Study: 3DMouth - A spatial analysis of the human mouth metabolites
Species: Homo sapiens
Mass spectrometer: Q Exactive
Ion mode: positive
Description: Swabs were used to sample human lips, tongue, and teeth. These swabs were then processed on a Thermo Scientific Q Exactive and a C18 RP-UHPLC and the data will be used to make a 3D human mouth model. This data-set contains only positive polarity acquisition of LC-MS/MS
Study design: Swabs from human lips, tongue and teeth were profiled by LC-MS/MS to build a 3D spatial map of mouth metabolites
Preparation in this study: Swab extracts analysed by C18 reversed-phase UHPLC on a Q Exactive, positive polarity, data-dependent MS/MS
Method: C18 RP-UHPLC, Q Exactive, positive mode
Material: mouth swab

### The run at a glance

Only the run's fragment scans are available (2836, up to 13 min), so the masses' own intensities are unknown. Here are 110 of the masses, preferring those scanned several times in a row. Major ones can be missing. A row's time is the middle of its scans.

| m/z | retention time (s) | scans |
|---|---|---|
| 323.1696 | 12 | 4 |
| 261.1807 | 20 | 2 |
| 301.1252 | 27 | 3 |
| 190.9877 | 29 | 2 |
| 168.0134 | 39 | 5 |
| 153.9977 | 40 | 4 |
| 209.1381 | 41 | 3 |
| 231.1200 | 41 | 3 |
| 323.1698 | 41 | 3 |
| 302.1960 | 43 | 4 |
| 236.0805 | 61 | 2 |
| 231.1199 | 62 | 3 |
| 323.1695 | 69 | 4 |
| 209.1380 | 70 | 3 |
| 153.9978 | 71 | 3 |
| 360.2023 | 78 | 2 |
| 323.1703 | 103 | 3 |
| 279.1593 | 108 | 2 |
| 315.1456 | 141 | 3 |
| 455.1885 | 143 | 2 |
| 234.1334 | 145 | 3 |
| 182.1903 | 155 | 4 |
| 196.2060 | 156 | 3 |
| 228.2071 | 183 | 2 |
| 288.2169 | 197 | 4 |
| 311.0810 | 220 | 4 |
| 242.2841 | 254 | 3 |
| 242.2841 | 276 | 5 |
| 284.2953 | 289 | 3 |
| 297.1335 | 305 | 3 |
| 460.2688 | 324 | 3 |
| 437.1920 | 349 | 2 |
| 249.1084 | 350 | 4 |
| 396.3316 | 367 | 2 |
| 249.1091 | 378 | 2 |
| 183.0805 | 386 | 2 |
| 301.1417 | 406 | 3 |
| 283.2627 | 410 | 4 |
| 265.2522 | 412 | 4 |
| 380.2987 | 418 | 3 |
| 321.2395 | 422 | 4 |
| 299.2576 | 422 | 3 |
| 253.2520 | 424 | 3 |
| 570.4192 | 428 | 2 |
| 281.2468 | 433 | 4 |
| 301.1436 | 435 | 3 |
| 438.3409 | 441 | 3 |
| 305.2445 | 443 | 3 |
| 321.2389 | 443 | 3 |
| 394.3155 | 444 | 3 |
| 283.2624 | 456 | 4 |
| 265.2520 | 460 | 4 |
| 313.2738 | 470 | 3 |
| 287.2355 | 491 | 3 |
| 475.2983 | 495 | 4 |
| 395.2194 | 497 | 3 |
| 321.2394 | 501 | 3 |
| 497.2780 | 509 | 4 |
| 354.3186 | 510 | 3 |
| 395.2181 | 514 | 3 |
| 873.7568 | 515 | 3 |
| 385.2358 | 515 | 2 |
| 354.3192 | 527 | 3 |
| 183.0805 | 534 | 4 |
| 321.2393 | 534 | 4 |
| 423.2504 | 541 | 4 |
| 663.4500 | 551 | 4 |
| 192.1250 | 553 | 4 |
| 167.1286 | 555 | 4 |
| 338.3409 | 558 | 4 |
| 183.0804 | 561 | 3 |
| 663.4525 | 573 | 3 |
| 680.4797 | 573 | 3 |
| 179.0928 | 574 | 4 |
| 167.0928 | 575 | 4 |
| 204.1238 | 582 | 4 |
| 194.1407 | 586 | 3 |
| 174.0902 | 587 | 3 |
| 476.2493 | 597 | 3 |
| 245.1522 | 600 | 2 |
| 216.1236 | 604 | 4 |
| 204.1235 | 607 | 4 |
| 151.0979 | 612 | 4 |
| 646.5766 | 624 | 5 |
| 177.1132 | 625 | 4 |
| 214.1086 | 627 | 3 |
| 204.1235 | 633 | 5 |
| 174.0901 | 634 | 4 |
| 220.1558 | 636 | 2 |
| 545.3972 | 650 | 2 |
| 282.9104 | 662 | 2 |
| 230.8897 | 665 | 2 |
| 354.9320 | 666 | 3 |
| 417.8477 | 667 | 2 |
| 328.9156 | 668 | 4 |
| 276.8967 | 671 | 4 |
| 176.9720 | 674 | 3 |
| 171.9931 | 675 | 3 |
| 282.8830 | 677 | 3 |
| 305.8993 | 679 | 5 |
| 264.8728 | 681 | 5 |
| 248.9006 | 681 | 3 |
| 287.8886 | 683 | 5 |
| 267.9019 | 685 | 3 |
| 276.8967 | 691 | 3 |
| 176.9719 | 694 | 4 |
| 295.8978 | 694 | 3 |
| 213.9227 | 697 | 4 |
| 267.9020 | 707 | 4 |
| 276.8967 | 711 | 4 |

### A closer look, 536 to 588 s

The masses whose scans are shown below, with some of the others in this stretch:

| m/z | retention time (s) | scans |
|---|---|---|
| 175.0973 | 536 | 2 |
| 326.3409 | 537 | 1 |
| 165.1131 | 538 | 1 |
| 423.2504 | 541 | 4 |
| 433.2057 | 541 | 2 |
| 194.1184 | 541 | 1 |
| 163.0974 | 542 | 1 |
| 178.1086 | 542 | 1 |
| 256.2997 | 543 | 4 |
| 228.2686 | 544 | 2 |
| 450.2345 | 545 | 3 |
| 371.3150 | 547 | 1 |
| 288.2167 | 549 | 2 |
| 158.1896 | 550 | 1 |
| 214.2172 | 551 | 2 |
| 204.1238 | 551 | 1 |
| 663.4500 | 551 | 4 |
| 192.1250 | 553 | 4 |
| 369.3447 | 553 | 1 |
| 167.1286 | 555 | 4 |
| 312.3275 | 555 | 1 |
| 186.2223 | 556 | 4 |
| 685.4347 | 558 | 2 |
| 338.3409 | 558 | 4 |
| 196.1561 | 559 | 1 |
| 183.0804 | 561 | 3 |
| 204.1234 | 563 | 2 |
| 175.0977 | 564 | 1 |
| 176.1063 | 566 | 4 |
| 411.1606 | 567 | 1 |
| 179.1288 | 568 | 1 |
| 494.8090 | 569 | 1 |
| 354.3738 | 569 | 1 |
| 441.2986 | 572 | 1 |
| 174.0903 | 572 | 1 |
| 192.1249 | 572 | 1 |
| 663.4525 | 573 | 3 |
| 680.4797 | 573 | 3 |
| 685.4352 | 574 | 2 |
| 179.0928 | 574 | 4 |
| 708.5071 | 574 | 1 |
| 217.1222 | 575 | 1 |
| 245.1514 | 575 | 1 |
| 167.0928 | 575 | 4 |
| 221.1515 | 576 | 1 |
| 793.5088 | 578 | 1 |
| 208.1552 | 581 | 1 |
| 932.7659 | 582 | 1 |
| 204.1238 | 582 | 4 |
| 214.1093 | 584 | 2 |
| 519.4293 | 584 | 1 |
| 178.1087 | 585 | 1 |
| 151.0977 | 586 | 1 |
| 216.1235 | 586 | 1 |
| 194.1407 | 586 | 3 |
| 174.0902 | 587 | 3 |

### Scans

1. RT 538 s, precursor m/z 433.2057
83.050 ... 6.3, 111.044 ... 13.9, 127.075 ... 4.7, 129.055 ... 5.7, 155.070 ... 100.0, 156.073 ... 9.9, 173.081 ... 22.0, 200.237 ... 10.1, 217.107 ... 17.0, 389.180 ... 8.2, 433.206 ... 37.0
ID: [M+H]+ of C20H32O10; best candidate, uncertain: 1,4,7,14,17,20-hexaoxacyclohexacosane-8,13,21,26-tetrone, O=C1CCCCC(=O)OCCOCCOC(=O)CCCCC(=O)OCCOCCO1. (p = 0.67). Class: Carboxylic acids and derivatives.
Candidates for C20H32O10 [M+H]+, with the chance of each:
67% 1,4,7,14,17,20-hexaoxacyclohexacosane-8,13,21,26-tetrone, O=C1CCCCC(=O)OCCOCCOC(=O)CCCCC(=O)OCCOCCO1
33% none of these
Peak assignments:
83.050 C5H7O+
111.044 C6H7O2+
127.075 C7H11O2+
129.055 C6H9O3+
155.070 C8H11O3+
173.081 C8H13O4+
217.107 C10H17O5+
389.180 C18H29O9+ (loss of C2H4O)
433.206 C20H33O10+ precursor

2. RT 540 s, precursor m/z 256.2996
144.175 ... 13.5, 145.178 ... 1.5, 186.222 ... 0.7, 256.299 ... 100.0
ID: The ion is C17H38N+. (p = 1.00). Class: Organonitrogen compounds.
Peak assignments:
144.175 C9H22N+
186.222 C12H28N+ (loss of C5H10)
256.299 C17H38N+ precursor

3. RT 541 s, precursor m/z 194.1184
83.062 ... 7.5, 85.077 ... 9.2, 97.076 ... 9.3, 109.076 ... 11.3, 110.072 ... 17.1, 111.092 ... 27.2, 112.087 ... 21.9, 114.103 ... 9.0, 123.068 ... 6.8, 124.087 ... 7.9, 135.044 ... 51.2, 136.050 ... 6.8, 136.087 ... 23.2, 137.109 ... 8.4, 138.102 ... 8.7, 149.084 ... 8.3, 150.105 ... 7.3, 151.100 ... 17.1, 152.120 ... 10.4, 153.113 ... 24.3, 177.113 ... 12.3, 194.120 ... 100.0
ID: Best ion formula, uncertain: C11H16NO2+. (p = 0.64).
Peak assignments:
135.044 C8H7O2+ (loss of C3H9N)
194.120 C11H16NO2+ precursor

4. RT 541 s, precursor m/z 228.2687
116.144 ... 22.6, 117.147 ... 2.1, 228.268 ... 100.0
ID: The ion is C15H34N+. (p = 1.00). Class: Organonitrogen compounds.
Peak assignments:
116.144 C7H18N+
228.268 C15H34N+ precursor

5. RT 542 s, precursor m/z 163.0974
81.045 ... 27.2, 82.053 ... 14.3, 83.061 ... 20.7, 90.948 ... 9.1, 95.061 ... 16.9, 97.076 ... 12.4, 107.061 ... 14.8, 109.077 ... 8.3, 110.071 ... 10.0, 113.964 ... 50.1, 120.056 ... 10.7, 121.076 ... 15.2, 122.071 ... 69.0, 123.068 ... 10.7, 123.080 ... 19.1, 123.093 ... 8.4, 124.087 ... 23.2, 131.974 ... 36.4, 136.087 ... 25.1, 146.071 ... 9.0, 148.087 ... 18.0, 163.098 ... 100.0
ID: The ion is C8H11N4+. (p = 1.00).
Peak assignments:
81.045 C4H5N2+ (loss of C4H6N2)
83.061 C4H7N2+ (loss of C4H4N2)
95.061 C5H7N2+ (loss of C3H4N2)
97.076 C5H9N2+ (loss of C3H2N2)
107.061 C6H7N2+ (loss of C2H4N2)
109.077 C6H9N2+ (loss of C2H2N2)
110.071 C5H8N3+ (loss of C3H3N)
120.056 C6H6N3+ (loss of C2H5N)
121.076 C7H9N2+ (loss of CH2N2)
122.071 C6H8N3+ (loss of C2H3N)
123.068 C5H7N4+ (loss of C3H4)
123.093 C7H11N2+ (loss of CN2)
124.087 C6H10N3+ (loss of C2HN)
136.087 C7H10N3+ (loss of HCN)
146.071 C8H8N3+ (loss of NH3)
163.098 C8H11N4+ precursor

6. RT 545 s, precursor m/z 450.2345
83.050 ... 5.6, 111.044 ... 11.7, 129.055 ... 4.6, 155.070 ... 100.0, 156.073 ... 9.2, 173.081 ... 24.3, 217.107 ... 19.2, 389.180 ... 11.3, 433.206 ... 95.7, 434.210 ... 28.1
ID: [M+NH4]+ of C20H32O10, probably 1,4,7,14,17,20-hexaoxacyclohexacosane-8,13,21,26-tetrone, O=C1CCCCC(=O)OCCOCCOC(=O)CCCCC(=O)OCCOCCO1. (p = 0.74).
Candidates for C20H32O10 [M+NH4]+, with the chance of each:
74% 1,4,7,14,17,20-hexaoxacyclohexacosane-8,13,21,26-tetrone, O=C1CCCCC(=O)OCCOCCOC(=O)CCCCC(=O)OCCOCCO1
26% none of these
Peak assignments:
83.050 C5H7O+
111.044 C6H7O2+
129.055 C6H9O3+
155.070 C8H11O3+
173.081 C8H13O4+
217.107 C10H17O5+
389.180 C18H29O9+ (loss of C2H7NO)
433.206 C20H33O10+ (loss of NH3)

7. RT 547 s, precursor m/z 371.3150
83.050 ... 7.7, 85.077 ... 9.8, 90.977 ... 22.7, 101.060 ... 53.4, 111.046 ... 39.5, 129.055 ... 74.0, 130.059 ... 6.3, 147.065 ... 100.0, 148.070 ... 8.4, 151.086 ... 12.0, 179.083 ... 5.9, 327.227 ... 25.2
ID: [M+H]+ of C22H42O4; best candidate, uncertain: Di(2-ethylhexyl) adipate, CCCCC(CC)COC(=O)CCCCC(=O)OCC(CC)CCCC. (p = 0.69). Class: Fatty Acyls.
Candidates for C22H42O4 [M+H]+, with the chance of each:
69% Di(2-ethylhexyl) adipate, CCCCC(CC)COC(=O)CCCCC(=O)OCC(CC)CCCC
5% bis(2,2,4-trimethylpentyl) hexanedioate, CC(C)CC(C)(C)COC(=O)CCCCC(=O)OCC(C)(C)CC(C)C
4% Dioctyl adipate, CCCCCCCCOC(=O)CCCCC(=O)OCCCCCCCC
22% none of these
Peak assignments:
83.050 C5H7O+
101.060 C5H9O2+
111.046 C6H7O2+
129.055 C6H9O3+
147.065 C6H11O4+

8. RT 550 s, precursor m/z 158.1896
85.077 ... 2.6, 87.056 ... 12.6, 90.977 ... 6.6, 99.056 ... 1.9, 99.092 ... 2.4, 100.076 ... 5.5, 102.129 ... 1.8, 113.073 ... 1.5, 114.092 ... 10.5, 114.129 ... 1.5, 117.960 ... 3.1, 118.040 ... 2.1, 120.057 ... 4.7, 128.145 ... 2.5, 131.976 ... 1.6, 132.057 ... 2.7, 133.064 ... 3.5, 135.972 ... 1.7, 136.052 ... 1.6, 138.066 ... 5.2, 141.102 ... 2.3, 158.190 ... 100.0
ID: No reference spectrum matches. No formula scored well.

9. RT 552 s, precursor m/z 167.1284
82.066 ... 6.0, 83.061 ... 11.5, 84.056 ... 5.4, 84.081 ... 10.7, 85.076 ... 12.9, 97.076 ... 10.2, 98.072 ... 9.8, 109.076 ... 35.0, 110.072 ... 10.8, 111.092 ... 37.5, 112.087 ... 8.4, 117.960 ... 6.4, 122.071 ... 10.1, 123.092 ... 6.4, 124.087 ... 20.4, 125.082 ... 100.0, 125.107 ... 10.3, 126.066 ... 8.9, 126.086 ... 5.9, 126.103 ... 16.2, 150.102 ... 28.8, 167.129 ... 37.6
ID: Likely formula C8H14N4 ([M+H]+, ion C8H15N4+). (p = 0.87).
Peak assignments:
82.066 C5H8N+ (loss of C3H7N3)
83.061 C4H7N2+ (loss of C4H8N2)
84.056 C3H6N3+ (loss of C5H9N)
84.081 C5H10N+ (loss of C3H5N3)
85.076 C4H9N2+ (loss of C4H6N2)
97.076 C5H9N2+ (loss of C3H6N2)
98.072 C4H8N3+ (loss of C4H7N)
109.076 C6H9N2+ (loss of C2H6N2)
110.072 C5H8N3+ (loss of C3H7N)
111.092 C6H11N2+ (loss of C2H4N2)
112.087 C5H10N3+ (loss of C3H5N)
122.071 C6H8N3+ (loss of C2H7N)
123.092 C7H11N2+ (loss of CH4N2)
124.087 C6H10N3+ (loss of C2H5N)
125.082 C5H9N4+ (loss of C3H6)
125.107 C7H13N2+ (loss of CH2N2)
126.103 C6H12N3+ (loss of C2H3N)
150.102 C8H12N3+ (loss of NH3)
167.129 C8H15N4+ precursor

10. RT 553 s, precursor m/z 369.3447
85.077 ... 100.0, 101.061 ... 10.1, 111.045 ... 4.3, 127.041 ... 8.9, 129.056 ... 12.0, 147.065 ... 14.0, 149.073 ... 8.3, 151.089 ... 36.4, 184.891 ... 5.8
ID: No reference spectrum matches. Ranked ion formulas (unconfirmed): C22H45N2O2+, score 0.12. Fragments with one fitting formula: 85.077 C4H9N2+.

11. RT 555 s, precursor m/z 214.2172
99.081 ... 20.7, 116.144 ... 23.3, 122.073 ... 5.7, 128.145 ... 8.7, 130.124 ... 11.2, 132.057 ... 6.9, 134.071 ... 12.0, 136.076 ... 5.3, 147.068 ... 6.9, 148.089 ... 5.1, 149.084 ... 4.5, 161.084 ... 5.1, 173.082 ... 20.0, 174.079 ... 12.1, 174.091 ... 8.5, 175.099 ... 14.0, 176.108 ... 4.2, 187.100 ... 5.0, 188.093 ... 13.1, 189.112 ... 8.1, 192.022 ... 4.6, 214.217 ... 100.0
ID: Likely formula C13H27NO ([M+H]+, ion C13H28NO+).

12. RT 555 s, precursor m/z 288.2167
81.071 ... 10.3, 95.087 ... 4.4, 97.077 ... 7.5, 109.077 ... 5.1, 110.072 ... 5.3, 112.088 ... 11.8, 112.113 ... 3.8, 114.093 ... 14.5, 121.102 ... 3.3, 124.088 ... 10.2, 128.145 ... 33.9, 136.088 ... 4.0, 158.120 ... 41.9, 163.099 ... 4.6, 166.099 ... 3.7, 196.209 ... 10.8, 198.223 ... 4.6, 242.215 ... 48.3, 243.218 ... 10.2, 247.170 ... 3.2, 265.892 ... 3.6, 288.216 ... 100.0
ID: Best ion formula, uncertain: C15H30NO4+. (p = 0.77).
Peak assignments:
81.071 C6H9+
95.087 C7H11+
112.113 C7H14N+
114.093 C6H12NO+
121.102 C9H13+
128.145 C8H18N+
158.120 C8H16NO2+
196.209 C13H26N+ (loss of C2H4O4)
198.223 C13H28N+ (loss of C2H2O4)
242.215 C14H28NO2+ (loss of CH2O2)
288.216 C15H30NO4+ precursor

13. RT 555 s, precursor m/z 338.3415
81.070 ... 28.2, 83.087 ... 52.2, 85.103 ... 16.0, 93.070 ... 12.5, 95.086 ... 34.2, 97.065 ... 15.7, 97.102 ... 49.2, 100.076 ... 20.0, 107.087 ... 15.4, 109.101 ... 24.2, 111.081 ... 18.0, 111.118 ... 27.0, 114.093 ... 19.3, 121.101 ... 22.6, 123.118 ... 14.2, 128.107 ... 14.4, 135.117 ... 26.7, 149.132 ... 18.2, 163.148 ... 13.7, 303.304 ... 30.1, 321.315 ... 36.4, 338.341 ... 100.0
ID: Likely formula C22H43NO ([M+H]+, ion C22H44NO+). (p = 0.98). Class: Fatty Acyls.
Peak assignments:
81.070 C6H9+
83.087 C6H11+
85.103 C6H13+
93.070 C7H9+
95.086 C7H11+
97.065 C6H9O+
97.102 C7H13+
100.076 C5H10NO+
107.087 C8H11+
109.101 C8H13+
111.081 C7H11O+
111.118 C8H15+
114.093 C6H12NO+
121.101 C9H13+
123.118 C9H15+
128.107 C7H14NO+
135.117 C10H15+
149.132 C11H17+
163.148 C12H19+
303.304 C22H39+ (loss of H2O + NH3)
321.315 C22H41O+ (loss of NH3)
338.341 C22H44NO+ precursor

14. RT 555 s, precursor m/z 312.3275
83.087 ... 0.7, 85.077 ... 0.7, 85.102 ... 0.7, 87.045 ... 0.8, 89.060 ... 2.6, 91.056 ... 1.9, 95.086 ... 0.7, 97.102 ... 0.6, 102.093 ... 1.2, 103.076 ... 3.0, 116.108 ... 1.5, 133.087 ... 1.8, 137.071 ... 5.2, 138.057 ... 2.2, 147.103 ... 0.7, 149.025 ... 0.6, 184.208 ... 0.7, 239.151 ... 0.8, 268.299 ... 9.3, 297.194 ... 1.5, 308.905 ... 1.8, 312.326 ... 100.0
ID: Likely formula C20H41NO ([M+H]+, ion C20H42NO+).

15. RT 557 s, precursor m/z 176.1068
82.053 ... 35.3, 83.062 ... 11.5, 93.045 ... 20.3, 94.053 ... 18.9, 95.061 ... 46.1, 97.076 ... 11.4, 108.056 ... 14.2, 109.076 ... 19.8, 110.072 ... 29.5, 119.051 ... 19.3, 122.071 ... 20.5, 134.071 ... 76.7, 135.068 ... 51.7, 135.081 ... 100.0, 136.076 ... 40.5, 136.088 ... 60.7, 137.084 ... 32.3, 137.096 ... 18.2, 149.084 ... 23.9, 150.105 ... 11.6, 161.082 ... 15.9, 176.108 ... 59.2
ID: Best ion formula, uncertain: C11H14NO+. A better scan would help confirm this. (p = 0.87).
Peak assignments:
119.051 C8H7O+ (loss of C3H7N)
135.081 C9H11O+ (loss of C2H3N)
136.076 C8H10NO+ (loss of C3H4)
137.096 C9H13O+ (loss of C2HN)
176.108 C11H14NO+ precursor

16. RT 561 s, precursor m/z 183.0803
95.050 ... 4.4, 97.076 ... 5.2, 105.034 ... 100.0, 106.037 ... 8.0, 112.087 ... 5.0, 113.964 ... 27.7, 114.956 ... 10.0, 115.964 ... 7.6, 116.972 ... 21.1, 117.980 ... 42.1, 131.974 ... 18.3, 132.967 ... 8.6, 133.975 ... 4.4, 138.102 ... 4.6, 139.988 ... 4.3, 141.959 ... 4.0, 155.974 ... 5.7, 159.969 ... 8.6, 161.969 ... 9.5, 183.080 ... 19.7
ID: [M+H]+ of C13H10O, probably Benzophenone, O=C(c1ccccc1)c1ccccc1.

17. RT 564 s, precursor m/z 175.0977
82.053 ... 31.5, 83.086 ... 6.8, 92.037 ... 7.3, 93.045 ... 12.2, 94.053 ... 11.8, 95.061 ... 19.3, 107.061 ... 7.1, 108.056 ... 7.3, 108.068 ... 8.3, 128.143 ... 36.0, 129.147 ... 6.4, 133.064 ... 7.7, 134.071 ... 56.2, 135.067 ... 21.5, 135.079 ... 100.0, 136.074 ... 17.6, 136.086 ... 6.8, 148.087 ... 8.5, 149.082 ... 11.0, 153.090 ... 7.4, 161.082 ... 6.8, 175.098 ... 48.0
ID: The ion is C9H11N4+. A better scan would help confirm this. (p = 0.94).
Peak assignments:
93.045 C5H5N2+ (loss of C4H6N2)
95.061 C5H7N2+ (loss of C4H4N2)
107.061 C6H7N2+ (loss of C3H4N2)
108.056 C5H6N3+ (loss of C4H5N)
134.071 C7H8N3+ (loss of C2H3N)
135.067 C6H7N4+ (loss of C3H4)
136.086 C7H10N3+ (loss of C2HN)
148.087 C8H10N3+ (loss of HCN)
149.082 C7H9N4+ (loss of C2H2)
161.082 C8H9N4+ (loss of CH2)
175.098 C9H11N4+ precursor

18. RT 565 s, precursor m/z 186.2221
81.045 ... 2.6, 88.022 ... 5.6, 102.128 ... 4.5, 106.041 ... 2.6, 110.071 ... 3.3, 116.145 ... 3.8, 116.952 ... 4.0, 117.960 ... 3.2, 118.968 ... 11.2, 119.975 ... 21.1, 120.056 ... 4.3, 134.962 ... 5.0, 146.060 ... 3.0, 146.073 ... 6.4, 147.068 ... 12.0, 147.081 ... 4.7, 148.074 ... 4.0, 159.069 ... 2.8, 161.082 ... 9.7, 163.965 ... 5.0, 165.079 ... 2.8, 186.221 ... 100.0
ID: Best ion formula, uncertain: C12H28N+. Possibly formed in the source.

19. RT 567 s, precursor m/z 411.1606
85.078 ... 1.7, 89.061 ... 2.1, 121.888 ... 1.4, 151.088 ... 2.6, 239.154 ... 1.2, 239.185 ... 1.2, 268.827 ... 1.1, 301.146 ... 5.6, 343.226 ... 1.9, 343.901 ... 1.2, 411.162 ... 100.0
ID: Best ion formula, uncertain: C18H28NaO9+. Another ion of the same compound would help confirm this.

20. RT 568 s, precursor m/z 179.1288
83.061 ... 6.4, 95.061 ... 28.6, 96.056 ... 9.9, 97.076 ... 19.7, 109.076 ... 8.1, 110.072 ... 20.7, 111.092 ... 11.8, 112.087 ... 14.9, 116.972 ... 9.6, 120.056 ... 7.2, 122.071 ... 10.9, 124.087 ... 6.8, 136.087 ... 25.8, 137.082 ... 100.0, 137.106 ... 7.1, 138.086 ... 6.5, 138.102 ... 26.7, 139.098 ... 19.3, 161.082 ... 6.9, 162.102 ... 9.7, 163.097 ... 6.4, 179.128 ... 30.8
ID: The ion is C9H15N4+. A better scan would help confirm this. (p = 0.95).
Peak assignments:
83.061 C4H7N2+ (loss of C5H8N2)
95.061 C5H7N2+ (loss of C4H8N2)
96.056 C4H6N3+ (loss of C5H9N)
97.076 C5H9N2+ (loss of C4H6N2)
109.076 C6H9N2+ (loss of C3H6N2)
110.072 C5H8N3+ (loss of C4H7N)
111.092 C6H11N2+ (loss of C3H4N2)
112.087 C5H10N3+ (loss of C4H5N)
120.056 C6H6N3+ (loss of C3H9N)
122.071 C6H8N3+ (loss of C3H7N)
124.087 C6H10N3+ (loss of C3H5N)
136.087 C7H10N3+ (loss of C2H5N)
137.082 C6H9N4+ (loss of C3H6)
138.102 C7H12N3+ (loss of C2H3N)
139.098 C6H11N4+ (loss of C3H4)
162.102 C9H12N3+ (loss of NH3)
163.097 C8H11N4+ (loss of CH4)
179.128 C9H15N4+ precursor

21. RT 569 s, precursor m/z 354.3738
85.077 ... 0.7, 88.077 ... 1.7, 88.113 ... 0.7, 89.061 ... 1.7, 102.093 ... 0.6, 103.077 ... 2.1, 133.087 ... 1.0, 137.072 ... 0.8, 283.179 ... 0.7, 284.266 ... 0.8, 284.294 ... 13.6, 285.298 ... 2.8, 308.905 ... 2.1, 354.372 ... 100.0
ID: Likely formula C23H47NO ([M+H]+, ion C23H48NO+). (p = 0.99). Class: Fatty Acyls.
Candidates for C23H47NO [M+H]+, with the chance of each:
11% amylamine-C18:0, CCCCCCCCCCCCCCCCCC(=O)NCCCCC
9% N-(3-methylbutyl)octadecanamide, CCCCCCCCCCCCCCCCCC(=O)NCCC(C)C
7% CCCCCCCCCCCCCCCCCC(=O)NCC(C)CC (in silico)
73% none of these
Peak assignments:
88.077 C4H10NO+
88.113 C5H14N+
102.093 C5H12NO+
284.294 C18H38NO+ (loss of C5H10)
354.372 C23H48NO+ precursor

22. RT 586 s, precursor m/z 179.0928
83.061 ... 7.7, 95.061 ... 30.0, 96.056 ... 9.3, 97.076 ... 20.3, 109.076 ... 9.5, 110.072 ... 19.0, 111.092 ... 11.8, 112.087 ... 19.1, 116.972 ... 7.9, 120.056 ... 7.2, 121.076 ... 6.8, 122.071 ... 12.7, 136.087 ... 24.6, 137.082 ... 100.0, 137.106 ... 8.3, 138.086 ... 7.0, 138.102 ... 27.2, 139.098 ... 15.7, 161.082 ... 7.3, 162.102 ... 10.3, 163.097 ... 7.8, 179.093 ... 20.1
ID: Likely formula C8H10N4O ([M+H]+, ion C8H11N4O+). (p = 0.85).
Peak assignments:
83.061 C4H7N2+ (loss of C4H4N2O)
95.061 C5H7N2+ (loss of C3H4N2O)
96.056 C4H6N3+ (loss of C4H5NO)
97.076 C5H9N2+ (loss of C3H2N2O)
109.076 C6H9N2+ (loss of C2H2N2O)
110.072 C5H8N3+ (loss of C3H3NO)
111.092 C6H11N2+ (loss of C2N2O)
112.087 C5H10N3+ (loss of C3HNO)
120.056 C6H6N3+ (loss of C2H5NO)
121.076 C7H9N2+ (loss of CH2N2O)
122.071 C6H8N3+ (loss of C2H3NO)
136.087 C7H10N3+ (loss of HNCO)
137.082 C6H9N4+ (loss of C2H2O)
161.082 C8H9N4+ (loss of H2O)
179.093 C8H11N4O+ precursor

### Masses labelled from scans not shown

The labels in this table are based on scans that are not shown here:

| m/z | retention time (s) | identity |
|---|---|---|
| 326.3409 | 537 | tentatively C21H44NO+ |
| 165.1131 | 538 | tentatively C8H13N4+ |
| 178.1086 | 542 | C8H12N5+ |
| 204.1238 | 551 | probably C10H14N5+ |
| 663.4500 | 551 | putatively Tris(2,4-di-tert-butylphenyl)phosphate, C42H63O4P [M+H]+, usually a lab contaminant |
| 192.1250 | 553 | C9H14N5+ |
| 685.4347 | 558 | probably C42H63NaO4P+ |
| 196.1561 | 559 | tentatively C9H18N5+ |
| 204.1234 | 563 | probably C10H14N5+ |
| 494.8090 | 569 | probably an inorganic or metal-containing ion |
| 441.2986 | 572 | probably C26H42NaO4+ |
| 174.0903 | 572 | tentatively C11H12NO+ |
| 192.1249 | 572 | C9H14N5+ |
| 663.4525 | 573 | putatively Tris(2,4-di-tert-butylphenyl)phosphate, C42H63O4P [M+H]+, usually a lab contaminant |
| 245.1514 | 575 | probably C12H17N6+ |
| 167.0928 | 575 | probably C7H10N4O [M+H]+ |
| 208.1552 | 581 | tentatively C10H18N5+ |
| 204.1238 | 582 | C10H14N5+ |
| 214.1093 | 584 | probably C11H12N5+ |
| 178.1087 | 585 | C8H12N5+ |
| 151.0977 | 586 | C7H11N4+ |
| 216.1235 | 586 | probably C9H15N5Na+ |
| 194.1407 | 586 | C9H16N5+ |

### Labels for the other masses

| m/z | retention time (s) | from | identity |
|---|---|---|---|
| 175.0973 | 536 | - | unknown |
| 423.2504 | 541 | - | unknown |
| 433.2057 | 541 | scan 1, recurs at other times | tentatively 1,4,7,14,17,20-hexaoxacyclohexacosane-8,13,21,26-tetrone, C20H32O10 [M+H]+, usually a lab contaminant (perhaps background, or a peak's tail) |
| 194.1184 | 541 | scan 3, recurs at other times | tentatively C11H16NO2+ (perhaps background, or a peak's tail) |
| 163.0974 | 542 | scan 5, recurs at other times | C8H11N4+ (perhaps background, or a peak's tail) |
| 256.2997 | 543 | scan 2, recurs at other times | C17H38N+ (perhaps background, or a peak's tail) |
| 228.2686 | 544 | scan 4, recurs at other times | C15H34N+ (perhaps background, or a peak's tail) |
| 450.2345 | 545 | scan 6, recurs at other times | likely 1,4,7,14,17,20-hexaoxacyclohexacosane-8,13,21,26-tetrone, C20H32O10 [M+NH4]+, usually a lab contaminant (perhaps background, or a peak's tail) |
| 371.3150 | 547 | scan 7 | tentatively Di(2-ethylhexyl) adipate, C22H42O4 [M+H]+, usually a lab contaminant |
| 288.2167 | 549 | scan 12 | tentatively C15H30NO4+ |
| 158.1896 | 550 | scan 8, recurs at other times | unknown (perhaps background, or a peak's tail) |
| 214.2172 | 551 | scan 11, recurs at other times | probably C13H27NO [M+H]+ (perhaps background, or a peak's tail) |
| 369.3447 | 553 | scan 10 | unknown |
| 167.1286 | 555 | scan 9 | probably C8H14N4 [M+H]+ |
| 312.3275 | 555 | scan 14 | probably C20H41NO [M+H]+ |
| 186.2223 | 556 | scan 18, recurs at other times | tentatively C12H28N+ (perhaps background, or a peak's tail) |
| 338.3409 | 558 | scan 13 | probably C22H43NO [M+H]+ |
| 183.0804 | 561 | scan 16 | likely Benzophenone, C13H10O [M+H]+, usually a lab contaminant |
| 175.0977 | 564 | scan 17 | probably C9H11N4+ |
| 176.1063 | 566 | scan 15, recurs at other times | tentatively C11H14NO+ (perhaps background, or a peak's tail) |
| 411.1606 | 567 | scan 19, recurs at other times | tentatively C18H28NaO9+ (perhaps background, or a peak's tail) |
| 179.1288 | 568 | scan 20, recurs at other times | probably C9H15N4+ (perhaps background, or a peak's tail) |
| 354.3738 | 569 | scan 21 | probably C23H47NO [M+H]+ |
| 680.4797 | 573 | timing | probably [M+NH4]+ of the molecule that gives 663.4525 (putatively Tris(2,4-di-tert-butylphenyl)phosphate), usually a lab contaminant |
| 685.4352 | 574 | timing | probably [M+Na]+ of the molecule that gives 663.4525 (putatively Tris(2,4-di-tert-butylphenyl)phosphate), usually a lab contaminant |
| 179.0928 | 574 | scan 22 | probably C8H10N4O [M+H]+ |
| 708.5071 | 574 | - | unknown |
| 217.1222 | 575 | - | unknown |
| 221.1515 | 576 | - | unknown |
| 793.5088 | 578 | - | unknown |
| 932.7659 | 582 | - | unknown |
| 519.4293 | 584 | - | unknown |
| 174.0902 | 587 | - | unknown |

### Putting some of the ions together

- At 573 s, 3 masses probably come from one molecule, putatively Tris(2,4-di-tert-butylphenyl)phosphate (C42H63O4P), usually a lab contaminant: 663.4525 [M+H]+, 685.4352 [M+Na]+ and 680.4797 [M+NH4]+.